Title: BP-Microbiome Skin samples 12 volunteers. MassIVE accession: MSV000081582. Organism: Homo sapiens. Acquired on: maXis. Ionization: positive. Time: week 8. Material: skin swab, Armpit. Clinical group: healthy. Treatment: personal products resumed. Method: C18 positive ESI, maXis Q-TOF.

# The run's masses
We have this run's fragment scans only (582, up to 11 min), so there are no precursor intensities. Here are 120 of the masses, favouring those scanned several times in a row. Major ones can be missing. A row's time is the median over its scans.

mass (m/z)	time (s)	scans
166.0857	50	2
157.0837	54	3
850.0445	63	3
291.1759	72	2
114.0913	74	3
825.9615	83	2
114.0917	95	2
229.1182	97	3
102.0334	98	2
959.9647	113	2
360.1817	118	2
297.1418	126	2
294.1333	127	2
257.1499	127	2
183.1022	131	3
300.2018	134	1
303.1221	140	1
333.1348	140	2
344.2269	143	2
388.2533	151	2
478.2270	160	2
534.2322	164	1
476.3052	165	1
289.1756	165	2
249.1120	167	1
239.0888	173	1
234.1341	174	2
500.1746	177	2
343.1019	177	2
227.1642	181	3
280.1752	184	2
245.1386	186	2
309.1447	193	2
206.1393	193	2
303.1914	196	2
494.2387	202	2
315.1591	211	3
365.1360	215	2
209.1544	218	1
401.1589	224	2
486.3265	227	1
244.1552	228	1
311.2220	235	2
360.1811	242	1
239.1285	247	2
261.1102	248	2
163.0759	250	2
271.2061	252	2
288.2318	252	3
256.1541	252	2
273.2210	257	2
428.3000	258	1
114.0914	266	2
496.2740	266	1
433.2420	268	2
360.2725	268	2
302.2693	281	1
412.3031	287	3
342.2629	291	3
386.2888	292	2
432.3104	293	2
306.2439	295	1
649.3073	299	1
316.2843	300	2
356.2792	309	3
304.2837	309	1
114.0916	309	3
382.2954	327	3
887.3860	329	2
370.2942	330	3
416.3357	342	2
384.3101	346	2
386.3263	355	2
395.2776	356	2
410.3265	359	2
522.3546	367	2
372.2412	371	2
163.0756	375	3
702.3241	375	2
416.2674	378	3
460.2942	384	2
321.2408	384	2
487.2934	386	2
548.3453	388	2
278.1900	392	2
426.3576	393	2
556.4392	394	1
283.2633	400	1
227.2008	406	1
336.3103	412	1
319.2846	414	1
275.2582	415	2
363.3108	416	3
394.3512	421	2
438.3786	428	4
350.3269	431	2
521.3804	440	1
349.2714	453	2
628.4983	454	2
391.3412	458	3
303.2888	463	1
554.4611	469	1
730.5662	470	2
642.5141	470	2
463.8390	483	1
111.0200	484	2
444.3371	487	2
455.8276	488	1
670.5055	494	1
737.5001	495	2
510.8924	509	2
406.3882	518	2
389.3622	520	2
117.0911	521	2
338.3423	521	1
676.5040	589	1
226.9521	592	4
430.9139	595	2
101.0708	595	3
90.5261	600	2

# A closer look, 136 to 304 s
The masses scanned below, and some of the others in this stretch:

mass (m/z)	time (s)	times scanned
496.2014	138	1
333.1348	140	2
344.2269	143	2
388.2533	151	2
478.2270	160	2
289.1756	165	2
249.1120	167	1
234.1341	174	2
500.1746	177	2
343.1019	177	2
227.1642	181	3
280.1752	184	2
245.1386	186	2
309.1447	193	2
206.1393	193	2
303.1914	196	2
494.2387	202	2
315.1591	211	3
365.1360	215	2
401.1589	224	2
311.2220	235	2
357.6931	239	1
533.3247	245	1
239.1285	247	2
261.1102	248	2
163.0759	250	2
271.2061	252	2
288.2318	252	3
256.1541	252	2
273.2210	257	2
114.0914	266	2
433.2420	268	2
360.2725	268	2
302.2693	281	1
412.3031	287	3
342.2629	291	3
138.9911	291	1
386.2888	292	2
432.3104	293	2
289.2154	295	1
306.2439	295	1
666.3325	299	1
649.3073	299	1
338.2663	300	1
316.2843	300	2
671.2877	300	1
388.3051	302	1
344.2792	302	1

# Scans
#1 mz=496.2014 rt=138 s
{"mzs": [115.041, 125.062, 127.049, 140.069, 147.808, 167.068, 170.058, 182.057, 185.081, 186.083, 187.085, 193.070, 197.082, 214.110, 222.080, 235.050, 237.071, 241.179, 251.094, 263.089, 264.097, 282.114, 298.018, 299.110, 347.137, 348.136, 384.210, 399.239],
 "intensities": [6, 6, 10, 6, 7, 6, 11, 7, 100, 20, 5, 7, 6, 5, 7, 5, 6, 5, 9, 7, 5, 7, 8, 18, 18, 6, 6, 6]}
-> C20H34NO13+; most likely C20H30O13 as [M+NH4]+. No structure assigned. Estimated probability 0.92.
Peak assignments:
  170.058: C11H8NO+
  185.081: C9H13O4+
  193.070: C7H13O6+
  197.082: C10H13O4+
  241.179: C14H25O3+
  263.089: C14H15O5+
  299.110: C14H19O7+ (loss of C6H15NO6)

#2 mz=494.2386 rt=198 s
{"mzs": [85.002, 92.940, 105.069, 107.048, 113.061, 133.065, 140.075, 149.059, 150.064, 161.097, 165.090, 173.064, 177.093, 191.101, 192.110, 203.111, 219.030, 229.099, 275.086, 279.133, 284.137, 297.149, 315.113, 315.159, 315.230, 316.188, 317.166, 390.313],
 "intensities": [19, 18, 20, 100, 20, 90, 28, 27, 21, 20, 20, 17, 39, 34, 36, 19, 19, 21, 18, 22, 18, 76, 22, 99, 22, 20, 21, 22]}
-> Ion formula C25H36NO9+; adduct and structure open. Estimated probability 0.98.
Peak assignments:
  105.069: C8H9+
  107.048: C7H7O+
  113.061: C6H9O2+
  133.065: C9H9O+
  149.059: C9H9O2+
  161.097: C11H13O+
  165.090: C10H13O2+
  219.030: C11H7O5+
  229.099: C18H13+
  297.149: C19H21O3+ (loss of C6H15NO6)
  315.159: C19H23O4+ (loss of C6H13NO5)
  315.230: C21H31O2+ (loss of C4H5NO7)

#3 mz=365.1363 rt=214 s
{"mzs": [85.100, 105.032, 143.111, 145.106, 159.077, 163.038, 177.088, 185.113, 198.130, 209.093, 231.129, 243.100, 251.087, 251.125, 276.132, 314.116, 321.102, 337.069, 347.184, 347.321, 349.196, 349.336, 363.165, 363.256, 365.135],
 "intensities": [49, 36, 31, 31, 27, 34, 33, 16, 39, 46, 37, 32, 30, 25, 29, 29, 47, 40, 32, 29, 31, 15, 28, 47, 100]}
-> Tentative composition C20H22NaO5+.

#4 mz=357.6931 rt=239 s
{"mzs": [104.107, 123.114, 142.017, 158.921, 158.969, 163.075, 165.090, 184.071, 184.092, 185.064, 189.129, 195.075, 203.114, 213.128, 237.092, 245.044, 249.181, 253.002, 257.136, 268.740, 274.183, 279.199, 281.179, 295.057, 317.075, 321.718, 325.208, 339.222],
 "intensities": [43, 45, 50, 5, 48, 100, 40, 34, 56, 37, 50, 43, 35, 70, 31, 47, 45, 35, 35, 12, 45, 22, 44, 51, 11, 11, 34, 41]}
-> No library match. No confident formula. Losses from the precursor: HCl to 321.718. Low-mass fragments fit 104.107 C5H14NO+. Possible markers: 104.107 (choline).

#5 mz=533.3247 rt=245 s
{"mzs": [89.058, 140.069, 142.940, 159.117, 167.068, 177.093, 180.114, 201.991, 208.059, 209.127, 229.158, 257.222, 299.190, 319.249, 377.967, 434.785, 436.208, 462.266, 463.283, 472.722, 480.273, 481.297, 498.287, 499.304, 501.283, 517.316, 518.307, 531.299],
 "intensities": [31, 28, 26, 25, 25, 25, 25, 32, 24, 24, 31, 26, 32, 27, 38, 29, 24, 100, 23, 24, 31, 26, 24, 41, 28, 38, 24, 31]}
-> Tentative composition C26H49N2O7S+. Estimated probability 0.58.
Ranked candidates for C26H45NO7S [M+NH4]+:
  CC(CCC(=O)NCCS(=O)(=O)O)C1CCC2C3CC(O)C4CC(O)CCC4(C)C3CC(O)C12C 10%
  CC(CCC(=O)NCCS(=O)(=O)O)C1CCC2C3(O)CCC4CC(O)CCC4(C)C3CC(O)C12C 5%
  Taurocholic acid, CC(CCC(=O)NCCS(=O)(=O)O)C1CCC2C3C(O)CC4CC(O)CCC4(C)C3CC(O)C12C 3%
  something else 82%
Peak assignments:
  140.069: C7H10NO2+
  159.117: C12H15+
  177.093: C8H17O2S+
  208.059: C10H10NO4+
  209.127: C11H17N2O2+
  229.158: C16H21O+
  257.222: C14H29N2O2+
  319.249: C17H35O5+
  462.266: C26H40NO4S+
  463.283: C22H43N2O6S+ (loss of C4H6O)
  480.273: C26H42NO5S+ (loss of 2 H2O + NH3)
  481.297: C22H45N2O7S+ (loss of C4H4)
  498.287: C26H44NO6S+ (loss of H2O + NH3)

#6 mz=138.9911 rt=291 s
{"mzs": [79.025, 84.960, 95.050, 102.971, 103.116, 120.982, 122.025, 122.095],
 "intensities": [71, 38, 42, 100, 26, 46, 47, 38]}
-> Likely inorganic or metal-containing ion. This scan alone may not settle the call. Estimated probability 0.72.

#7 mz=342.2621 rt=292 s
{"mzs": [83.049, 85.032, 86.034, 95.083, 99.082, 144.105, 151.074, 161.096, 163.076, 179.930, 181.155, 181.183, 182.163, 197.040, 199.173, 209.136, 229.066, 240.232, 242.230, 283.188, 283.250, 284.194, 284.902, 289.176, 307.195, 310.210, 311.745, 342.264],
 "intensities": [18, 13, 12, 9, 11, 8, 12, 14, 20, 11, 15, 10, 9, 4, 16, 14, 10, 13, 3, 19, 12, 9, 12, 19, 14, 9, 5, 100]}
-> Ion formula C19H36NO4+; adduct and structure open. This scan alone may not settle the call.

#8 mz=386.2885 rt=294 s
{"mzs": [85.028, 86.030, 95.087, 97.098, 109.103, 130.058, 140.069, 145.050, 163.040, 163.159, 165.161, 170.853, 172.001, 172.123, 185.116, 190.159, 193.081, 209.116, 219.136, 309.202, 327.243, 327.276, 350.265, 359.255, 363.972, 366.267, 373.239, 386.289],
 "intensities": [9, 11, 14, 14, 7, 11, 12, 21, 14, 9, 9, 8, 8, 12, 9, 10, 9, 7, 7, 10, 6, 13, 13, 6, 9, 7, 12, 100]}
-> Tentative composition C21H40NO5+. This scan alone may not settle the call.

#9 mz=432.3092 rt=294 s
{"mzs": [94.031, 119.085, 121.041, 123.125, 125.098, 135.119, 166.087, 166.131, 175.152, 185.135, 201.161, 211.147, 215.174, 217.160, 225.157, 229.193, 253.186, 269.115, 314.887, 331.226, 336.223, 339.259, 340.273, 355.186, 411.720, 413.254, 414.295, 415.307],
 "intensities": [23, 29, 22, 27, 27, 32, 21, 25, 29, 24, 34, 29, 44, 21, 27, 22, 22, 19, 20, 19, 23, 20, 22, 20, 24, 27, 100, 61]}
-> Tentative composition C26H42NO4+. This scan alone may not settle the call. Some main peaks are unassigned, so the spectrum may be mixed.

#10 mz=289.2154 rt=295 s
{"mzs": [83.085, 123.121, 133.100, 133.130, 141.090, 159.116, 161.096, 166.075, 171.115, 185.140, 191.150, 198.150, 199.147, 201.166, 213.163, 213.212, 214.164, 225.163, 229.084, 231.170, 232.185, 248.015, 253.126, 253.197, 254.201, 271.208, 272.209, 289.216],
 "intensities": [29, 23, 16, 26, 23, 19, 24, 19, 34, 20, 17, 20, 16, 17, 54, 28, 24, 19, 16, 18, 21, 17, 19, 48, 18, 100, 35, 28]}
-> Ion formula C19H29O2+; adduct and structure open. Some main peaks are unassigned, so the spectrum may be mixed.

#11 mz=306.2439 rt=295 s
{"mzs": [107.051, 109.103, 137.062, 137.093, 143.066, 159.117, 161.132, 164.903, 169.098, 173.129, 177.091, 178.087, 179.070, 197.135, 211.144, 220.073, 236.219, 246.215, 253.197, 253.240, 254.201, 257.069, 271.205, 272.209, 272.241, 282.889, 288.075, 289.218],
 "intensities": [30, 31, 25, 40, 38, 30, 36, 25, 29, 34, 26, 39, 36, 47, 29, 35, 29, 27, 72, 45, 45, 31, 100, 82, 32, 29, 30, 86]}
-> Tentative composition C19H32NO2+. Some main peaks are unassigned, so the spectrum may be mixed.

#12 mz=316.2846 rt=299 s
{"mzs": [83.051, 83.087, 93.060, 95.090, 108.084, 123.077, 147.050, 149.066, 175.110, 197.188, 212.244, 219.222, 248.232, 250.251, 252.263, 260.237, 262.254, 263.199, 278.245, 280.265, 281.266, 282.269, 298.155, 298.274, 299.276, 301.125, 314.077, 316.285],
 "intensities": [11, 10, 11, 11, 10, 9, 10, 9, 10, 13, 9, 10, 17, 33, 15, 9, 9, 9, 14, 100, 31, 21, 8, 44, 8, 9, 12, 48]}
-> Ion formula C18H38NO3+; adduct and structure open. Estimated probability 0.91.
Peak assignments:
  197.188: C13H25O+ (loss of C5H13NO2)
  250.251: C17H32N+
  262.254: C18H32N+ (loss of 3 H2O)
  280.265: C18H34NO+ (loss of 2 H2O)
  298.274: C18H36NO2+ (loss of H2O)
  316.285: precursor

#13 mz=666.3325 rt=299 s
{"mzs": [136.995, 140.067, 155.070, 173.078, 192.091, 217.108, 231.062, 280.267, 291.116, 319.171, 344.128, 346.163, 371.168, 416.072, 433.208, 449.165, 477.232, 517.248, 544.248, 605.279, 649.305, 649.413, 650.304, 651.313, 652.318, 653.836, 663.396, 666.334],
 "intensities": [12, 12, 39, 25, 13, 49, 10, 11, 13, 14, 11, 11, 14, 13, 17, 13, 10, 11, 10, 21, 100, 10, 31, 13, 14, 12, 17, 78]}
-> Ion formula C30H52NO15+; adduct and structure open. Estimated probability 0.94. Likely class: Carboxylic acids and derivatives. This scan alone may not settle the call.
Peak assignments:
  155.070: C8H11O3+
  217.108: C10H17O5+
  291.116: C23H15+
  319.171: C22H23O2+
  344.128: C22H18NO3+
  346.163: C19H24NO5+
  371.168: C18H27O8+
  433.208: C20H33O10+
  449.165: C19H29O12+
  477.232: C22H37O11+ (loss of C8H15NO4)
  517.248: C21H41O14+ (loss of C9H11NO)
  605.279: C28H45O14+ (loss of C2H7NO)
  649.305: C30H49O15+ (loss of NH3)
  650.304: C29H48NO15+ (loss of CH4)
  652.318: C29H50NO15+ (loss of CH2)
  666.334: precursor

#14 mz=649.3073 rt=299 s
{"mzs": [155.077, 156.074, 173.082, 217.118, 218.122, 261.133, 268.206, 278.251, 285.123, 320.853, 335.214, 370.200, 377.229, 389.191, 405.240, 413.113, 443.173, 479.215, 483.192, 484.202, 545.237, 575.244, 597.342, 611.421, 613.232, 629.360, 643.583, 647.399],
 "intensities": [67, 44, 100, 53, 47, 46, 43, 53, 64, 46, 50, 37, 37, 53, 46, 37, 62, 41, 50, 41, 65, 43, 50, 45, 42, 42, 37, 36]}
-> Tentative composition C30H49O15+. Another ion of the same compound would help confirm this. Some main peaks are unassigned, so the spectrum may be mixed.

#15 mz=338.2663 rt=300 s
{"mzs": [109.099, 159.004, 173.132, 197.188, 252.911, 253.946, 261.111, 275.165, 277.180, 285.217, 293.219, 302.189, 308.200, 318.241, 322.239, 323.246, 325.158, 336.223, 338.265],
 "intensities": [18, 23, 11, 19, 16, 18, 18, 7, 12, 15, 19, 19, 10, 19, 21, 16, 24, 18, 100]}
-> Tentative composition C18H37NNaO3+. Another ion of the same compound would help confirm this.

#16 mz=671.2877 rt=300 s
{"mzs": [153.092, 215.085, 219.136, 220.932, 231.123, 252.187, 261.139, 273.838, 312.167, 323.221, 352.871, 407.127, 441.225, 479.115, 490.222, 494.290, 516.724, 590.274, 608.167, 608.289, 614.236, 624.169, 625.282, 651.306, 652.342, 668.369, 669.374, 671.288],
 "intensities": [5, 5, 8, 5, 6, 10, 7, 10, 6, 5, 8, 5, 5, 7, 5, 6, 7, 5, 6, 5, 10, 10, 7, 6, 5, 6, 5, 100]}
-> Tentative composition C30H48NaO15+. Another ion of the same compound would help confirm this.

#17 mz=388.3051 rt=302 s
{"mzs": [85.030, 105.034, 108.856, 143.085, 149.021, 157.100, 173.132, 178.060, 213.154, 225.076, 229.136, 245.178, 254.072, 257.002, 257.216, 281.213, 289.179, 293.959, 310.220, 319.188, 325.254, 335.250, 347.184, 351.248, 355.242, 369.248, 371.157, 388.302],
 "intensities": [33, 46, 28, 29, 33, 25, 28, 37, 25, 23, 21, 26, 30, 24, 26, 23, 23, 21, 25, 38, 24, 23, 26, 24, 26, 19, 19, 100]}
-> Tentative composition C21H42NO5+. This scan alone may not settle the call. Some main peaks are unassigned, so the spectrum may be mixed.

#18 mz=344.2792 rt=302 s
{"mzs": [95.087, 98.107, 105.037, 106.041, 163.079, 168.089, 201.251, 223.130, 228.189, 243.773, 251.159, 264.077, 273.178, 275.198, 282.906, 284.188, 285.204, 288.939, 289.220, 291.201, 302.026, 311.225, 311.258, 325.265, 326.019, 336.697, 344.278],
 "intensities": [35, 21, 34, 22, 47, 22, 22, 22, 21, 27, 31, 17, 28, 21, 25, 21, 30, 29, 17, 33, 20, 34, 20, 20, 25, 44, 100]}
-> Tentative composition C19H38NO4+. Some main peaks are unassigned, so the spectrum may be mixed.

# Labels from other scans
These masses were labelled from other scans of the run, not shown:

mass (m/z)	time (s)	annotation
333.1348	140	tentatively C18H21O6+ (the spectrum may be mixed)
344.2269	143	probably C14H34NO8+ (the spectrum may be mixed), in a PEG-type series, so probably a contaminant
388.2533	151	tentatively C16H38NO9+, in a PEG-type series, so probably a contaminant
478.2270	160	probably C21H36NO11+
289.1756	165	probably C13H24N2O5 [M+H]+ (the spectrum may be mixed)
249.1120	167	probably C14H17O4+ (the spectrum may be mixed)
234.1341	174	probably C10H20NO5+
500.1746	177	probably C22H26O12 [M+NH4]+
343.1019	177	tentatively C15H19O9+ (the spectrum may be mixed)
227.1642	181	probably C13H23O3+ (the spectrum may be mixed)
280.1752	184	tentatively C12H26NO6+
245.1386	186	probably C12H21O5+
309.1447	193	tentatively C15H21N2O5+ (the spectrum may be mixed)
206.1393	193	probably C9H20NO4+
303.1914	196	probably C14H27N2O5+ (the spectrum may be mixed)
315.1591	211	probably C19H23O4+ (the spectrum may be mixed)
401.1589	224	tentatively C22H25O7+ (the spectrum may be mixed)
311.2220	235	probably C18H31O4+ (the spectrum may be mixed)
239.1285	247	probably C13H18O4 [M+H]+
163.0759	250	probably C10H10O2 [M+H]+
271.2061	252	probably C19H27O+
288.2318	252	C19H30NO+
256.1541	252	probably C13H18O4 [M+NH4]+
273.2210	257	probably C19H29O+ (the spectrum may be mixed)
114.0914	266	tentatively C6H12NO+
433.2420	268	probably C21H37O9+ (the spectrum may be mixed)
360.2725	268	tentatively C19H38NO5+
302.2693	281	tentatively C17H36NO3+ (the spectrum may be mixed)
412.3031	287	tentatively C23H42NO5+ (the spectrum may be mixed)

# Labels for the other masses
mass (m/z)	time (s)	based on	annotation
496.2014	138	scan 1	probably C20H30O13 [M+NH4]+
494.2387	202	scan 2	C25H36NO9+
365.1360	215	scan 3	tentatively C20H22NaO5+
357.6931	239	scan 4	unassigned
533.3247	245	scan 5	tentatively C26H49N2O7S+
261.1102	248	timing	probably [M+Na]+ of the molecule that gives 239.1285 (C13H18O4)
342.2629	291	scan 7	probably C19H36NO4+
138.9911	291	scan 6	probably an inorganic or metal-containing ion
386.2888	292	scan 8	tentatively C21H40NO5+
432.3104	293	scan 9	tentatively C26H42NO4+ (the spectrum may be mixed)
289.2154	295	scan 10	probably C19H29O2+ (the spectrum may be mixed)
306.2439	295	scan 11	tentatively C19H32NO2+ (the spectrum may be mixed)
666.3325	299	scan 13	probably C30H52NO15+
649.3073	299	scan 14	tentatively C30H49O15+ (the spectrum may be mixed)
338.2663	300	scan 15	tentatively C18H37NNaO3+
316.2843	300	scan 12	C18H38NO3+
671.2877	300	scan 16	tentatively C30H48NaO15+
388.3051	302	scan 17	tentatively C21H42NO5+ (the spectrum may be mixed)
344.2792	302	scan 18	tentatively C19H38NO4+ (the spectrum may be mixed)

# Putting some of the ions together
- At 247 s, 2 masses probably come from one molecule, C13H18O4: 239.1285 [M+H]+ and 261.1102 [M+Na]+.